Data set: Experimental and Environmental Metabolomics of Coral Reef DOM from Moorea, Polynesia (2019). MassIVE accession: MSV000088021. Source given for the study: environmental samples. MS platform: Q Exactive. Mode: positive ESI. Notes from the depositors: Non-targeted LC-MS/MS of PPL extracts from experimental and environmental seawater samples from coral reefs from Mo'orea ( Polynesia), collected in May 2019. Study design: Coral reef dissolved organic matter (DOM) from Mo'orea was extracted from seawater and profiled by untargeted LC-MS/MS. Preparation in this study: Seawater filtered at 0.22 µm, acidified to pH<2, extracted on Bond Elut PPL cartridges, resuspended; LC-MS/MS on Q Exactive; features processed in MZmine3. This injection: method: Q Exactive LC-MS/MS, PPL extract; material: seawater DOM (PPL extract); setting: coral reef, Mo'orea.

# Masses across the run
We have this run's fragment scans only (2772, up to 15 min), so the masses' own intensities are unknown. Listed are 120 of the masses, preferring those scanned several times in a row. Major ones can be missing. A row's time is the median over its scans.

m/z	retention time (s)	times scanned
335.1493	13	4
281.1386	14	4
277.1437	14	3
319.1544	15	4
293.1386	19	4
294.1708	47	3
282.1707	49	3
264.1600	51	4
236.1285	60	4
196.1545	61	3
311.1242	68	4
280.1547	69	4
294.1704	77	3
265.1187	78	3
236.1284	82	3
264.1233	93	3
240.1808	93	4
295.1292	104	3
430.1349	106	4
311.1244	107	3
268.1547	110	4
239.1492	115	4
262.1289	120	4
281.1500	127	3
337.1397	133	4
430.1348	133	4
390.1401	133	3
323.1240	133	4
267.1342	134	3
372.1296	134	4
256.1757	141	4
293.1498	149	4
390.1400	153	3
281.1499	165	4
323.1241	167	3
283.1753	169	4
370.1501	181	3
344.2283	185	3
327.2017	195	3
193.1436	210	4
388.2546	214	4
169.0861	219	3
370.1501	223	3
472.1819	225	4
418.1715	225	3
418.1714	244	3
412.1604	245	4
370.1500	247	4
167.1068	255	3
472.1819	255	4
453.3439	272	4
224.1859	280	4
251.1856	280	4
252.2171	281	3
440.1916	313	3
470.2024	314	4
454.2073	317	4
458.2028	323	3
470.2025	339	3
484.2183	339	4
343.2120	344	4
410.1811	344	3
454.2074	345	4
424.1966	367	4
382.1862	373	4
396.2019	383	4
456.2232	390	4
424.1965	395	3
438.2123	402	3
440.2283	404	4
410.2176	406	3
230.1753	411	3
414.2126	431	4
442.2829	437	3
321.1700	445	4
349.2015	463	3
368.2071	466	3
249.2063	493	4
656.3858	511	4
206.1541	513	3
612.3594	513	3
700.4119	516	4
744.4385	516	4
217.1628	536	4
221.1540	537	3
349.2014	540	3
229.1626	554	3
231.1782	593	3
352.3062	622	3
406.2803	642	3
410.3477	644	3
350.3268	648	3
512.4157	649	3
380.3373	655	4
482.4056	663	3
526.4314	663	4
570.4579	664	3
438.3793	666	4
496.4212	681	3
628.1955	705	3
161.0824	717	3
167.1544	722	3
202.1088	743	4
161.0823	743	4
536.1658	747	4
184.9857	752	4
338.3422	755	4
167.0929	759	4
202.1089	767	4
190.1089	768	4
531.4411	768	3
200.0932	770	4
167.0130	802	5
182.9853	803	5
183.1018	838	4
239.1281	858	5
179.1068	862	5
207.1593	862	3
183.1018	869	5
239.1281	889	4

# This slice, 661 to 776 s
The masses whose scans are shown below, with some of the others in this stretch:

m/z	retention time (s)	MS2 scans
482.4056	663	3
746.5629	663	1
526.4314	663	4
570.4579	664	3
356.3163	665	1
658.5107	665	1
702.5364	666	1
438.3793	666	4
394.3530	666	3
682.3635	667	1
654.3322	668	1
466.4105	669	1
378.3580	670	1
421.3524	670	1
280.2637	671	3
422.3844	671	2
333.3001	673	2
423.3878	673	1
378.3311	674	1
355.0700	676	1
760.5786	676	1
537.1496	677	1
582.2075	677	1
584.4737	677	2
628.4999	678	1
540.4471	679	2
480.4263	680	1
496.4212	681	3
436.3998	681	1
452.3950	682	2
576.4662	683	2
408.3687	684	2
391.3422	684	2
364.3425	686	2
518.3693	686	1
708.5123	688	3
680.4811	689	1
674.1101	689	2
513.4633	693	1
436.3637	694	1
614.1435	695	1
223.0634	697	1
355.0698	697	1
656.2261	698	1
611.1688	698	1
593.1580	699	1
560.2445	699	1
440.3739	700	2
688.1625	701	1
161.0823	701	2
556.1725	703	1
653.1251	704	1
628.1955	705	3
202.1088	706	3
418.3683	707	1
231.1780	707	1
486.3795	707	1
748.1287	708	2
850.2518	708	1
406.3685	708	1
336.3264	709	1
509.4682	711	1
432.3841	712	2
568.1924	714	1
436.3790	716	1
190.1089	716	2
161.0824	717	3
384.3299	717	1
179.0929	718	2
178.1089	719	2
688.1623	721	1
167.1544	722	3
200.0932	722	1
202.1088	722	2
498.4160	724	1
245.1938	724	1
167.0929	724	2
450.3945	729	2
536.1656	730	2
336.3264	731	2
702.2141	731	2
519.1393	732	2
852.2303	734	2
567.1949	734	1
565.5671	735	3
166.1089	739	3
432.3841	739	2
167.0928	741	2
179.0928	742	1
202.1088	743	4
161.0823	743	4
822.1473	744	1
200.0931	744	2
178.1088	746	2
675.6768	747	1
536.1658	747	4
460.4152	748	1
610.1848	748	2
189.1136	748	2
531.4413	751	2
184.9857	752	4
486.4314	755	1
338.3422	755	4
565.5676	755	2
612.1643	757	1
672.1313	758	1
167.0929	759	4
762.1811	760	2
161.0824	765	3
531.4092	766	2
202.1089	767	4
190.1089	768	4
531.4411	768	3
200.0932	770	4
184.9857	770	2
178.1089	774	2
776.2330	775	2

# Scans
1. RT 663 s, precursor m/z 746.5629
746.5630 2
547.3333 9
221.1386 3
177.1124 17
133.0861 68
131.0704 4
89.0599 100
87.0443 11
Tentative composition C37H80NO13+. Likely class: Organooxygen compounds.
Chance of each structure for C37H76O13 [M+NH4]+:
  CCCCCCCCCCCCCOCCOCCOCCOCCOCCOCCOCCOCCOCCOCCOCCOCCO (0.16)
  CCCCCCCCCCCC(C)OCCOCCOCCOCCOCCOCCOCCOCCOCCOCCOCCOCCO (in silico) (0.06)
  none of these (0.78)
Assigned peaks:
  746.5630 precursor
  547.3333 C24H51O13+
  177.1124 C8H17O4+
  133.0861 C6H13O3+
  89.0599 C4H9O2+
  87.0443 C4H7O2+

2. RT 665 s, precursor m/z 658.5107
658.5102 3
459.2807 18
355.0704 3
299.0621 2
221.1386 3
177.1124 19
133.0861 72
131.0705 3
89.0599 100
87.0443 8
C33H72NO11+; most likely C33H68O11 as [M+NH4]+. No structure assigned. Likely class: Organooxygen compounds.
Chance of each structure for C33H68O11 [M+NH4]+:
  C13-Alcohol-10-ethoxylate, CCCCCCCCCCCCCOCCOCCOCCOCCOCCOCCOCCOCCOCCOCCO (0.23)
  CCCCCCCCCCCC(C)OCCOCCOCCOCCOCCOCCOCCOCCOCCOCCO (0.20)
  CC(C)CCCCCCCCCCOCCOCCOCCOCCOCCOCCOCCOCCOCCOCCO (0.05)
  none of these (0.52)
Assigned peaks:
  658.5102 precursor
  459.2807 C20H43O11+
  177.1124 C8H17O4+
  133.0861 C6H13O3+
  89.0599 C4H9O2+
  87.0443 C4H7O2+

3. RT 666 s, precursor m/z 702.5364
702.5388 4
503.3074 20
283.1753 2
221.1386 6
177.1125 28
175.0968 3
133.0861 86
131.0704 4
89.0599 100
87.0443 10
Tentative composition C35H76NO12+.
Chance of each structure for C35H72O12 [M+NH4]+:
  CCCCCCCCCCCCCOCCOCCOCCOCCOCCOCCOCCOCCOCCOCCOCCO (0.41)
  none of these (0.59)
Assigned peaks:
  702.5388 precursor
  503.3074 C22H47O12+
  221.1386 C10H21O5+
  177.1125 C8H17O4+
  133.0861 C6H13O3+
  131.0704 C6H11O3+
  89.0599 C4H9O2+
  87.0443 C4H7O2+

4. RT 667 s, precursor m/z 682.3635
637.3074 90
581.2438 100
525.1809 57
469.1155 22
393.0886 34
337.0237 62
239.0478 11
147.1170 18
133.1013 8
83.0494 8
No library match. Tentative formulas, best first: C35H58NO8P2+ 0.18. Fragments with one fitting formula: 147.1170 C11H15+, 133.1013 C10H13+, 83.0494 C5H7O+.

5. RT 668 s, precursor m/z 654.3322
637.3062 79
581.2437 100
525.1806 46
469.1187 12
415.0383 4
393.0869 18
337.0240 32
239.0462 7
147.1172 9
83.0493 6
Tentatively CC(C)(C)c1ccc(OP2(=O)OCC3(CO2)COP(=O)(Oc2ccc(C(C)(C)C)cc2C(C)(C)C)OC3)c(C(C)(C)C)c1 (C33H50O8P2, [M+NH4]+). Likely class: Organic phosphoric acids and derivatives.
Chance of each structure for C33H50O8P2 [M+NH4]+:
  CC(C)(C)c1ccc(OP2(=O)OCC3(CO2)COP(=O)(Oc2ccc(C(C)(C)C)cc2C(C)(C)C)OC3)c(C(C)(C)C)c1 (0.66)
  none of these (0.34)
Assigned peaks:
  637.3062 C33H51O8P2+ loss of NH3
  581.2437 C29H43O8P2+ loss of C4H11N
  525.1806 C25H35O8P2+
  469.1187 C21H27O8P2+
  393.0869 C15H23O8P2+
  337.0240 C11H15O8P2+
  239.0462 C11H12O4P+
  147.1172 C11H15+
  83.0493 C5H7O+

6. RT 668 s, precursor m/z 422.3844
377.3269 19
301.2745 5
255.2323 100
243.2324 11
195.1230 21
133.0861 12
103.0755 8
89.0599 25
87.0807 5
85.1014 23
C23H52NO5+; most likely C23H48O5 as [M+NH4]+. No structure assigned. Much of the strong signal is not assigned to this ion.

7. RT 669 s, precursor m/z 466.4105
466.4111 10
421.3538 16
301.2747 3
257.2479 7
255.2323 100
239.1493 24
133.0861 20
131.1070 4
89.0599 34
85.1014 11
C25H56NO6+; most likely C25H52O6 as [M+NH4]+. No structure assigned.
Chance of each structure for C25H52O6 [M+NH4]+:
  CCCCCCCCCCCCCCCOCCOCCOCCOCCOCCO (0.46)
  none of these (0.54)
Assigned peaks:
  466.4111 precursor
  421.3538 C23H49O6+ loss of C2H7N
  255.2323 C16H31O2+
  239.1493 C10H23O6+
  131.1070 C7H15O2+
  85.1014 C6H13+

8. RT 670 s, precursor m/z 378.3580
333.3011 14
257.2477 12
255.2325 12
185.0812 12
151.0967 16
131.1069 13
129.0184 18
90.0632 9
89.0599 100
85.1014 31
Tentatively 2-[2-(2-pentadecoxyethoxy)ethoxy]ethanol, CCCCCCCCCCCCCCCOCCOCCOCCO or a related isomer (C21H44O4, [M+NH4]+).
Chance of each structure for C21H44O4 [M+NH4]+:
  2-[2-(2-pentadecoxyethoxy)ethoxy]ethanol, CCCCCCCCCCCCCCCOCCOCCOCCO (0.28)
  none of these (0.72)
Assigned peaks:
  333.3011 C19H41O4+ loss of C2H7N
  151.0967 C6H15O4+
  131.1069 C7H15O2+
  85.1014 C6H13+

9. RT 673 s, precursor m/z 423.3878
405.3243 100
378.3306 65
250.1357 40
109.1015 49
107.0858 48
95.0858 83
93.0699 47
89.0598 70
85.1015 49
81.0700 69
Tentative composition C23H52NO5+. What was isolated is the M+1 isotope of that ion.

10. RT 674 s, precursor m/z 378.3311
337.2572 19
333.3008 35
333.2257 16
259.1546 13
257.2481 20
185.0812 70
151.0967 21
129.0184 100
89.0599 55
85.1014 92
Tentative composition C21H45O5+. What was isolated is the M+1 isotope of that ion.

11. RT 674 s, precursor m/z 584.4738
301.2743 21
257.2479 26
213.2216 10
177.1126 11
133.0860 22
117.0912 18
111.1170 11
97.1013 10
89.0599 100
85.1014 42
Tentatively CCCCCCCCOCCOCCOCCOCCOCCOCCOCCOCCOCCCCCC or a related isomer (C30H62O9, [M+NH4]+). Likely class: Organooxygen compounds.
Assigned peaks:
  301.2743 C18H37O3+
  257.2479 C16H33O2+
  213.2216 C14H29O+
  177.1126 C8H17O4+
  133.0860 C6H13O3+
  117.0912 C6H13O2+
  111.1170 C8H15+
  97.1013 C7H13+
  89.0599 C4H9O2+
  85.1014 C6H13+

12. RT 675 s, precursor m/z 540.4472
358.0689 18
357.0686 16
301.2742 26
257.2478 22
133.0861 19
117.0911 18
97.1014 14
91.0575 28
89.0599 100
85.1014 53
Tentatively CCCCCCCCCCCCCCOCCOCCOCCOCCOCCOCCOCCO or a related isomer (C28H58O8, [M+NH4]+).
Assigned peaks:
  257.2478 C16H33O2+
  117.0911 C6H13O2+
  97.1014 C7H13+
  85.1014 C6H13+

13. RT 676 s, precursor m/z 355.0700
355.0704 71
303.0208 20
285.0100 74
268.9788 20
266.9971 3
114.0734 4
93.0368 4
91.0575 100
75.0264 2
Reads as siloxane background ion.

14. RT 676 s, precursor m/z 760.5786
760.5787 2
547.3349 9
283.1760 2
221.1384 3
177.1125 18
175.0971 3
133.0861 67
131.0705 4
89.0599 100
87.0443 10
C38H82NO13+; most likely C38H78O13 as [M+NH4]+. No structure assigned. Likely class: Organooxygen compounds.
Chance of each structure for C38H78O13 [M+NH4]+:
  CCCCCCCCCCCCCCOCCOCCOCCOCCOCCOCCOCCOCCOCCOCCOCCOCCO (0.36)
  CCCCCCCCCCCCC(C)OCCOCCOCCOCCOCCOCCOCCOCCOCCOCCOCCOCCO (in silico) (0.03)
  none of these (0.61)
Assigned peaks:
  760.5787 precursor
  547.3349 C24H51O13+
  177.1125 C8H17O4+
  133.0861 C6H13O3+
  89.0599 C4H9O2+
  87.0443 C4H7O2+

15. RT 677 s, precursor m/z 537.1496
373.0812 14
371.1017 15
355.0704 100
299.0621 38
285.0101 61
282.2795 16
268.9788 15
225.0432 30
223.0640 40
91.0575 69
Reads as siloxane background ion.

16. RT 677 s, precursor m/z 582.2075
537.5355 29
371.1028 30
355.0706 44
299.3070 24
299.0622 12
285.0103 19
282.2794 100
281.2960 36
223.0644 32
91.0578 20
Reads as siloxane background ion.

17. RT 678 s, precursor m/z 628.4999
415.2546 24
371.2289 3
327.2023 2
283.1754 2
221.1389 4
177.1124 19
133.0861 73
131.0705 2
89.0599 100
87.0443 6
Tentatively CCCCCCCCCCCCCCOCCOCCOCCOCCOCCOCCOCCOCCOCCO or a related isomer (C32H66O10, [M+NH4]+). Likely class: Organooxygen compounds.
Assigned peaks:
  415.2546 C18H39O10+
  221.1389 C10H21O5+
  177.1124 C8H17O4+
  133.0861 C6H13O3+
  89.0599 C4H9O2+
  87.0443 C4H7O2+

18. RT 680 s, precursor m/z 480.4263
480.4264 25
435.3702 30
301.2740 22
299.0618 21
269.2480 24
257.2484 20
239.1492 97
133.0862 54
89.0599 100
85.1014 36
Tentatively 2-[2-[2-[2-(2-hexadecoxyethoxy)ethoxy]ethoxy]ethoxy]ethanol, CCCCCCCCCCCCCCCCOCCOCCOCCOCCOCCO or a related isomer (C26H54O6, [M+NH4]+).
Chance of each structure for C26H54O6 [M+NH4]+:
  2-[2-[2-[2-(2-hexadecoxyethoxy)ethoxy]ethoxy]ethoxy]ethanol, CCCCCCCCCCCCCCCCOCCOCCOCCOCCOCCO (0.27)
  none of these (0.73)
Assigned peaks:
  480.4264 precursor
  257.2484 C16H33O2+
  239.1492 C10H23O6+
  85.1014 C6H13+

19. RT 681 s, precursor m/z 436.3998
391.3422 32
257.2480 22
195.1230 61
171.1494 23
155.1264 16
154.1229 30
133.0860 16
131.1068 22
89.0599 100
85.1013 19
Tentative composition C24H54NO5+.
Assigned peaks:
  391.3422 C22H47O5+ loss of C2H7N
  195.1230 C8H19O5+
  154.1229 C9H16NO+
  131.1068 C7H15O2+
  85.1013 C6H13+

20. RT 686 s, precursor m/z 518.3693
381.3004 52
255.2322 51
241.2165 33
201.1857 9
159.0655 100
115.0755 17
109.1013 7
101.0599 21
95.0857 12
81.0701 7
C27H52NO8+; most likely C27H48O8 as [M+NH4]+. No structure assigned.
Chance of each structure for C27H48O8 [M+NH4]+:
  2,3-diacetyloxypropyl 12-acetyloxyoctadecanoate, CCCCCCC(CCCCCCCCCCC(=O)OCC(COC(C)=O)OC(C)=O)OC(C)=O (0.08)
  2,3-diacetyloxypropyl 9-acetyloxyoctadecanoate, CCCCCCCCCC(CCCCCCCC(=O)OCC(COC(C)=O)OC(C)=O)OC(C)=O (0.04)
  none of these (0.88)
Assigned peaks:
  381.3004 C23H41O4+
  255.2322 C16H31O2+
  241.2165 C15H29O2+
  201.1857 C12H25O2+
  159.0655 C7H11O4+
  115.0755 C6H11O2+
  109.1013 C8H13+
  101.0599 C5H9O2+
  95.0857 C7H11+
  81.0701 C6H9+

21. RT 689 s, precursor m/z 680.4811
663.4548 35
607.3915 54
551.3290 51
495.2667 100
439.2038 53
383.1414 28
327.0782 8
[M+NH4]+ of C42H63O4P, probably Tris(2,4-di-tert-butylphenyl)phosphate, CC(C)(C)c1ccc(OP(=O)(Oc2ccc(C(C)(C)C)cc2C(C)(C)C)Oc2ccc(C(C)(C)C)cc2C(C)(C)C)c(C(C)(C)C)c1. Likely class: Organic phosphoric acids and derivatives.
Chance of each structure for C42H63O4P [M+NH4]+:
  Tris(2,4-di-tert-butylphenyl)phosphate, CC(C)(C)c1ccc(OP(=O)(Oc2ccc(C(C)(C)C)cc2C(C)(C)C)Oc2ccc(C(C)(C)C)cc2C(C)(C)C)c(C(C)(C)C)c1 (0.84)
  none of these (0.16)
Assigned peaks:
  663.4548 C42H64O4P+ loss of NH3
  607.3915 C38H56O4P+ loss of C4H11N
  551.3290 C34H48O4P+
  495.2667 C30H40O4P+
  439.2038 C26H32O4P+
  383.1414 C22H24O4P+
  327.0782 C18H16O4P+

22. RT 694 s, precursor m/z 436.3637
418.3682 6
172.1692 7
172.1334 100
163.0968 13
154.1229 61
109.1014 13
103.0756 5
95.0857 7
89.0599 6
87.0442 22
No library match. Tentative formulas, best first: C23H50NO6+ 0.82. Under C23H50NO6+: peaks explained: 172.1692 C10H22NO+, 172.1334 C9H18NO2+, 163.0968 C7H15O4+, 154.1229 C9H16NO+, 109.1014 C8H13+, 103.0756 C5H11O2+, 95.0857 C7H11+, 87.0442 C4H7O2+.

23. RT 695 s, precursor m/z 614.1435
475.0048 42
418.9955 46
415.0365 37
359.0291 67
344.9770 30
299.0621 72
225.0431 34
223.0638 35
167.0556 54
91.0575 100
Reads as siloxane background ion.

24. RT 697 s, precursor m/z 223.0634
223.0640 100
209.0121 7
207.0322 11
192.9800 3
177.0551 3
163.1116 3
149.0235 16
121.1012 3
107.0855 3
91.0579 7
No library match. No formula scored well. Fragments with one fitting formula: 107.0855 C8H11+.

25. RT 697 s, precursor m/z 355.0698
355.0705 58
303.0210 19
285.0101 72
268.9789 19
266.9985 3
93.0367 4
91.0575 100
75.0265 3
Reads as siloxane background ion.

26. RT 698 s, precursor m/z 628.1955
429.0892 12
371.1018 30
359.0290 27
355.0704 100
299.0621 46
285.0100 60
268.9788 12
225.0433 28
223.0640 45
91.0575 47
Reads as siloxane background ion.

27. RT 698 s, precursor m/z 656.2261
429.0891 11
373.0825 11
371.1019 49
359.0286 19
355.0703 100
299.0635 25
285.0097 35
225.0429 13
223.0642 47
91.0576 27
Reads as siloxane background ion.

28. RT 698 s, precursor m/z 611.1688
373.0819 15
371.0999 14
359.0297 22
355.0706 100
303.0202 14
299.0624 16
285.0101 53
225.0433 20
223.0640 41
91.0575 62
Reads as siloxane background ion.

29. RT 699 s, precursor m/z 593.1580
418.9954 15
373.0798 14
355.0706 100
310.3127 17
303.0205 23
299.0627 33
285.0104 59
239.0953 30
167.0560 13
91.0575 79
Reads as siloxane background ion.

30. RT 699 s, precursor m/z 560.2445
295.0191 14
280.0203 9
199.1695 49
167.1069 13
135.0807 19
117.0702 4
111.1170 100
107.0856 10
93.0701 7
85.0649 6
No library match. Tentative formulas, best first: C24H38N3O12+ 0.32. Fragments with one fitting formula: 167.1069 C10H15O2+, 135.0807 C9H11O+, 111.1170 C8H15+, 107.0856 C8H11+, 93.0701 C7H9+, 85.0649 C5H9O+.

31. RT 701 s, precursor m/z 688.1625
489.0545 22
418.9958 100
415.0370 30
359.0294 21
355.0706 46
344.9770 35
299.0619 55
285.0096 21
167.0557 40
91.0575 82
Reads as siloxane background ion.

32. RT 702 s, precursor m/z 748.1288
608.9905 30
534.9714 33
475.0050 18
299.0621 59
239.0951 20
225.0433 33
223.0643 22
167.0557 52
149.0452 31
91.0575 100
Reads as siloxane background ion.

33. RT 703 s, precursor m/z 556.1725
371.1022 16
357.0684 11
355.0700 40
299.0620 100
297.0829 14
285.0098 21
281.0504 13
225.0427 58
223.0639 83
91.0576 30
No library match. No formula scored well.

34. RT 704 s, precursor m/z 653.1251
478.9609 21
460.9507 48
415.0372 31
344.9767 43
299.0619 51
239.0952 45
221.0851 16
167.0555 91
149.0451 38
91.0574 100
Reads as siloxane background ion.

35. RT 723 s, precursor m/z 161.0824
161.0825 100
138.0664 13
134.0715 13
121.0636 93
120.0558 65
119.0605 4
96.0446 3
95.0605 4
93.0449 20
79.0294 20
Composition C8H9N4+; not identified further.
Assigned peaks:
  161.0825 precursor
  134.0715 C7H8N3+ loss of HCN
  121.0636 C6H7N3+•
  120.0558 C6H6N3+ loss of C2H3N
  95.0605 C5H7N2+ loss of C3H2N2
  93.0449 C5H5N2+ loss of C3H4N2
  79.0294 C4H3N2+ loss of C4H6N2

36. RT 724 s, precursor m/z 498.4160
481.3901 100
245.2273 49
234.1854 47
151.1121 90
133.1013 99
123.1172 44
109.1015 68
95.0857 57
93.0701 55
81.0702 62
Composition C29H56NO5+; not identified further.
Assigned peaks:
  481.3901 C29H53O5+ loss of NH3
  245.2273 C18H29+
  234.1854 C15H24NO+
  151.1121 C10H15O+
  133.1013 C10H13+
  123.1172 C9H15+
  109.1015 C8H13+
  95.0857 C7H11+
  93.0701 C7H9+
  81.0702 C6H9+

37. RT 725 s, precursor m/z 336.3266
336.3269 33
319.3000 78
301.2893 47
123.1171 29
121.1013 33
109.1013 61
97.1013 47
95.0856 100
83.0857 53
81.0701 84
C22H42NO+; most likely C22H41NO as [M+H]+. No structure assigned.
Assigned peaks:
  336.3269 precursor
  319.3000 C22H39O+ loss of NH3
  301.2893 C22H37+ loss of H2O + NH3
  123.1171 C9H15+
  121.1013 C9H13+
  109.1013 C8H13+
  97.1013 C7H13+
  95.0856 C7H11+
  83.0857 C6H11+
  81.0701 C6H9+

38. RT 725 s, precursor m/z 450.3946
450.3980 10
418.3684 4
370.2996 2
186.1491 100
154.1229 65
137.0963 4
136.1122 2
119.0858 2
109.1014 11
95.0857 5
C28H52NO3+; most likely C28H51NO3 as [M+H]+. No structure assigned. Likely class: Fatty Acyls.
Chance of each structure for C28H51NO3 [M+H]+:
  CCCCCCCCC=CCCCCCCCC(=O)NCC1(CC(=O)OC)CCCCC1 (in silico) (0.15)
  none of these (0.85)
Assigned peaks:
  450.3980 precursor
  186.1491 C10H20NO2+
  154.1229 C9H16NO+
  109.1014 C8H13+
  95.0857 C7H11+

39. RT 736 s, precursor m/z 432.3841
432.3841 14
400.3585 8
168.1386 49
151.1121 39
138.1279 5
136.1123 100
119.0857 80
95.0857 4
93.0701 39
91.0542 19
C28H50NO2+; most likely C28H49NO2 as [M+H]+. No structure assigned.
Assigned peaks:
  432.3841 precursor
  400.3585 C27H46NO+ loss of CH4O
  168.1386 C10H18NO+
  151.1121 C10H15O+
  138.1279 C9H16N+
  136.1123 C9H14N+
  119.0857 C9H11+
  95.0857 C7H11+
  93.0701 C7H9+
  91.0542 C7H7+

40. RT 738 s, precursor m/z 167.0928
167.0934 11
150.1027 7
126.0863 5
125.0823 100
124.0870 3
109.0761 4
C7H11N4O+; most likely C7H10N4O as [M+H]+. No structure assigned. Likely class: Organonitrogen compounds.
Chance of each structure for C7H10N4O [M+H]+:
  CC(=O)Nc1nc(C)nc(C)n1 (in silico) (0.06)
  CC(=O)Nc1nnc(C)c(C)n1 (in silico) (0.05)
  N-[6-(methylamino)pyrimidin-4-yl]acetamide, CNc1cc(NC(C)=O)ncn1 (0.04)
  none of these (0.85)
Assigned peaks:
  167.0934 precursor
  125.0823 C5H9N4+ loss of C2H2O
  109.0761 C6H9N2+ loss of CH2N2O

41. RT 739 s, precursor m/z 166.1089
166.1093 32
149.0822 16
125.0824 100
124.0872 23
Composition C7H12N5+; not identified further.
Assigned peaks:
  166.1093 precursor
  149.0822 C7H9N4+ loss of NH3
  125.0824 C5H9N4+ loss of C2H3N
  124.0872 C6H10N3+ loss of CH2N2

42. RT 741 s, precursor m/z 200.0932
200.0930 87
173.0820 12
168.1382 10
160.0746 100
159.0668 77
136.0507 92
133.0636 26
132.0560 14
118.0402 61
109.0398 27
Composition C10H10N5+; not identified further.
Assigned peaks:
  200.0930 precursor
  173.0820 C9H9N4+ loss of HCN
  160.0746 C8H8N4+•
  159.0668 C8H7N4+ loss of C2H3N
  133.0636 C7H7N3+•
  132.0560 C7H6N3+ loss of C3H4N2
  118.0402 C6H4N3+ loss of C4H6N2

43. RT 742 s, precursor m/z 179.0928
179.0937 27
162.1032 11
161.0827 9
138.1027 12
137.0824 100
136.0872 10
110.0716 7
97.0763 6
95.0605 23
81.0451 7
Composition C8H11N4O+; not identified further.
Assigned peaks:
  179.0937 precursor
  161.0827 C8H9N4+ loss of H2O
  137.0824 C6H9N4+ loss of C2H2O
  136.0872 C7H10N3+ loss of HNCO
  110.0716 C5H8N3+ loss of C3H3NO
  97.0763 C5H9N2+ loss of C3H2N2O
  95.0605 C5H7N2+ loss of C3H4N2O
  81.0451 C4H5N2+ loss of C4H6N2O

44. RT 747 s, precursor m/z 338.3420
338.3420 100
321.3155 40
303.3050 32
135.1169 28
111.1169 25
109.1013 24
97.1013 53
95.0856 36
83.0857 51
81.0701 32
Composition C22H44NO+; not identified further. Likely class: Fatty Acyls. Possibly formed in the source.
Assigned peaks:
  338.3420 precursor
  321.3155 C22H41O+ loss of NH3
  303.3050 C22H39+ loss of H2O + NH3
  135.1169 C10H15+
  111.1169 C8H15+
  109.1013 C8H13+
  97.1013 C7H13+
  95.0856 C7H11+
  83.0857 C6H11+
  81.0701 C6H9+

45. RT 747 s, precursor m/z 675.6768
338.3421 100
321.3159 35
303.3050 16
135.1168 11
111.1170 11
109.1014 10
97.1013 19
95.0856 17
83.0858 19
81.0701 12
Composition C44H87N2O2+; not identified further. Likely class: Fatty Acyls.
Assigned peaks:
  338.3421 C22H44NO+
  321.3159 C22H41O+
  303.3050 C22H39+
  135.1168 C10H15+
  111.1170 C8H15+
  109.1014 C8H13+
  97.1013 C7H13+
  95.0856 C7H11+
  83.0858 C6H11+
  81.0701 C6H9+

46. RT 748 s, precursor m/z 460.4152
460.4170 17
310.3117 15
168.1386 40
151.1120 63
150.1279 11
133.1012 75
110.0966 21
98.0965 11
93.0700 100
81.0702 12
Composition C30H54NO2+; not identified further.
Assigned peaks:
  460.4170 precursor
  310.3117 C20H40NO+
  168.1386 C10H18NO+
  151.1120 C10H15O+
  150.1279 C10H16N+
  133.1012 C10H13+
  110.0966 C7H12N+
  98.0965 C6H12N+
  93.0700 C7H9+
  81.0702 C6H9+

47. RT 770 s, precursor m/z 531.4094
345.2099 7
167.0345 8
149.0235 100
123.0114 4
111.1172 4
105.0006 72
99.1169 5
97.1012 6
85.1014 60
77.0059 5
Tentative composition C30H59O5S+. This scan alone may not settle the call.
Chance of each structure for C30H58O5S [M+H]+:
  Didodecyl 3,3'-sulphinylbispropionate, CCCCCCCCCCCCOC(=O)CC[S+]([O-])CCC(=O)OCCCCCCCCCCCC (0.20)
  none of these (0.80)
Assigned peaks:
  345.2099 C18H33O4S+
  111.1172 C8H15+
  105.0006 C3H5O2S+
  99.1169 C7H15+
  97.1012 C7H13+
  85.1014 C6H13+
  77.0059 C2H5OS+

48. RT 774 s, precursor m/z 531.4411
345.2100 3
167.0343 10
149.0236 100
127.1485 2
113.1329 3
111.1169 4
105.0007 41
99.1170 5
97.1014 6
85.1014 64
Composition C34H59O4+; not identified further. Likely class: Benzene and substituted derivatives.
Assigned peaks:
  167.0343 C8H7O4+
  149.0236 C8H5O3+
  111.1169 C8H15+
  99.1170 C7H15+
  97.1014 C7H13+
  85.1014 C6H13+

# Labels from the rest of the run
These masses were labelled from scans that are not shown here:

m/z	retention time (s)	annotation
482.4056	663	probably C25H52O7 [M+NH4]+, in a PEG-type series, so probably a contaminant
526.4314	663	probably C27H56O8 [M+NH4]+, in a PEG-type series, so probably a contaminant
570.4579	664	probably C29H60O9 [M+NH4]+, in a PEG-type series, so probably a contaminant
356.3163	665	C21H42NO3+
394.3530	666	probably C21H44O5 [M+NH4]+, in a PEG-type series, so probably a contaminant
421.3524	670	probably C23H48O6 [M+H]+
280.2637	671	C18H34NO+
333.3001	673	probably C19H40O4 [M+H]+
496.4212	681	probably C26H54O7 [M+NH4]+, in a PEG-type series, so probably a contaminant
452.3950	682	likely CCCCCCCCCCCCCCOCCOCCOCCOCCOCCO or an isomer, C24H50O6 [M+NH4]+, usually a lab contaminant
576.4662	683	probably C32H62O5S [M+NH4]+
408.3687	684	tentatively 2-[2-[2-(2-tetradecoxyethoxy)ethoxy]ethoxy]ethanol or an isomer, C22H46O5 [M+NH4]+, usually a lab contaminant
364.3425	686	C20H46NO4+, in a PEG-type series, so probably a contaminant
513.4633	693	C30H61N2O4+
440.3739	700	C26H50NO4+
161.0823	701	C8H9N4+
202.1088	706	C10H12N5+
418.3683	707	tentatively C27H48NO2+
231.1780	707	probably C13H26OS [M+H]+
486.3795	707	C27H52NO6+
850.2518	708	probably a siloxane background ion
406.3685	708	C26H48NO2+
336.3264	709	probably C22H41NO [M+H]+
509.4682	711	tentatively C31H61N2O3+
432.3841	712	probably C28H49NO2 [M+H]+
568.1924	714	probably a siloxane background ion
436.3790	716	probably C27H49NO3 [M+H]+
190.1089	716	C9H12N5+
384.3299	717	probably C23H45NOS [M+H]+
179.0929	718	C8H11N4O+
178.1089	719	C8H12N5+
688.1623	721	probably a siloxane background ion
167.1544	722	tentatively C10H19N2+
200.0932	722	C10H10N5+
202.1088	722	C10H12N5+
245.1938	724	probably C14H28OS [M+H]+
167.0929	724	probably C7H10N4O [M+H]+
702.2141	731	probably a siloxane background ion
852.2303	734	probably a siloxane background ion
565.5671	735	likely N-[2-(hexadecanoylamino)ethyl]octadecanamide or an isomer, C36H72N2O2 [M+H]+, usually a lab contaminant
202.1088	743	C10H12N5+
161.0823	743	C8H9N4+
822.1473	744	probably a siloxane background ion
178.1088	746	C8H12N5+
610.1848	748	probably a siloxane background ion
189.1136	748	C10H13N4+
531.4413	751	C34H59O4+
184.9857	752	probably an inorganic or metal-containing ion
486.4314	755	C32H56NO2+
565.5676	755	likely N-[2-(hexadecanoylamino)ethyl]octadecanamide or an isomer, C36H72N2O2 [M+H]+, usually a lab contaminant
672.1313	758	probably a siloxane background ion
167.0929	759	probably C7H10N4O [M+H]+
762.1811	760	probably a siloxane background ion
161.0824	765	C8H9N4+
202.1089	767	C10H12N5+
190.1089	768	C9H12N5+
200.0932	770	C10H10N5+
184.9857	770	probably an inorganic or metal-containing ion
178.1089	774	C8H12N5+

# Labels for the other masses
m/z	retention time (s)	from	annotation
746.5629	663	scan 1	tentatively C37H80NO13+
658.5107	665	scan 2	probably C33H68O11 [M+NH4]+
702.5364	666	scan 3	tentatively C35H76NO12+
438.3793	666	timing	probably [M+NH4]+ of the molecule that gives 421.3524 (C23H48O6)
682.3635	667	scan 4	unknown
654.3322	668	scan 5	tentatively CC(C)(C)c1ccc(OP2(=O)OCC3(CO2)COP(=O)(Oc2ccc(C(C)(C)C)cc2C(C)(C)C)OC3)c(C(C)(C)C)c1, C33H50O8P2 [M+NH4]+, usually a lab contaminant
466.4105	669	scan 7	probably C25H52O6 [M+NH4]+
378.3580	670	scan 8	tentatively 2-[2-(2-pentadecoxyethoxy)ethoxy]ethanol or an isomer, C21H44O4 [M+NH4]+, usually a lab contaminant
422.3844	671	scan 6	probably C23H48O5 [M+NH4]+ (the spectrum may be mixed)
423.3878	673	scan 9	perhaps an isotope peak of C23H52NO5+
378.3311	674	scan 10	perhaps an isotope peak of C21H45O5+
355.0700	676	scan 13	probably a siloxane background ion
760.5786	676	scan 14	probably C38H78O13 [M+NH4]+
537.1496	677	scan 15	probably a siloxane background ion
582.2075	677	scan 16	probably a siloxane background ion
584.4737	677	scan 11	tentatively CCCCCCCCOCCOCCOCCOCCOCCOCCOCCOCCOCCCCCC or an isomer, C30H62O9 [M+NH4]+, usually a lab contaminant
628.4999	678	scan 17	tentatively CCCCCCCCCCCCCCOCCOCCOCCOCCOCCOCCOCCOCCOCCO or an isomer, C32H66O10 [M+NH4]+, usually a lab contaminant
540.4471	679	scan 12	tentatively CCCCCCCCCCCCCCOCCOCCOCCOCCOCCOCCOCCO or an isomer, C28H58O8 [M+NH4]+, usually a lab contaminant
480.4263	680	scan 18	tentatively 2-[2-[2-[2-(2-hexadecoxyethoxy)ethoxy]ethoxy]ethoxy]ethanol or an isomer, C26H54O6 [M+NH4]+, usually a lab contaminant
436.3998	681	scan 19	tentatively C24H54NO5+
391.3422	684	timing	probably [M+H]+ of the molecule that gives 408.3687 (C22H46O5), usually a lab contaminant
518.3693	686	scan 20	probably C27H48O8 [M+NH4]+
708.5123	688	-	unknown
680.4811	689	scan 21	likely Tris(2,4-di-tert-butylphenyl)phosphate, C42H63O4P [M+NH4]+, usually a lab contaminant
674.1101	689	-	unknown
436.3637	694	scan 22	unknown
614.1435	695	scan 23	probably a siloxane background ion
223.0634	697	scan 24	unknown
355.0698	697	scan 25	probably a siloxane background ion
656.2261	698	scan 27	probably a siloxane background ion
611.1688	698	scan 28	probably a siloxane background ion
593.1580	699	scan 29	probably a siloxane background ion
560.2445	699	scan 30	unknown
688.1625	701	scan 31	probably a siloxane background ion
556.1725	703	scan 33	unknown
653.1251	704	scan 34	probably a siloxane background ion
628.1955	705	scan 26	probably a siloxane background ion
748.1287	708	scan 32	probably a siloxane background ion
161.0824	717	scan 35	C8H9N4+
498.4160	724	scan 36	C29H56NO5+
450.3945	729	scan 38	probably C28H51NO3 [M+H]+
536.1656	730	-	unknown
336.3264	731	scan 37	probably C22H41NO [M+H]+
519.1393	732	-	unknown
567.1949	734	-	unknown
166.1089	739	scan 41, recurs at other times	C7H12N5+ (perhaps background, or a peak's tail)
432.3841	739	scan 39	probably C28H49NO2 [M+H]+
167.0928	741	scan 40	probably C7H10N4O [M+H]+
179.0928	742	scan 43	C8H11N4O+
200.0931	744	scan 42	C10H10N5+
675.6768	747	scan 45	C44H87N2O2+
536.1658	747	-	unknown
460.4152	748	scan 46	C30H54NO2+
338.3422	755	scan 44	C22H44NO+
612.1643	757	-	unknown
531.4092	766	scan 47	tentatively C30H59O5S+
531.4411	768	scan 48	C34H59O4+
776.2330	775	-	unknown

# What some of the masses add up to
- At 670 s, 2 masses probably come from one molecule, C23H48O6: 421.3524 [M+H]+ and 438.3793 [M+NH4]+.
- At 684 s, 2 masses probably come from one molecule, tentatively 2-[2-[2-(2-tetradecoxyethoxy)ethoxy]ethoxy]ethanol or an isomer (C22H46O5), usually a lab contaminant: 408.3687 [M+NH4]+ and 391.3422 [M+H]+.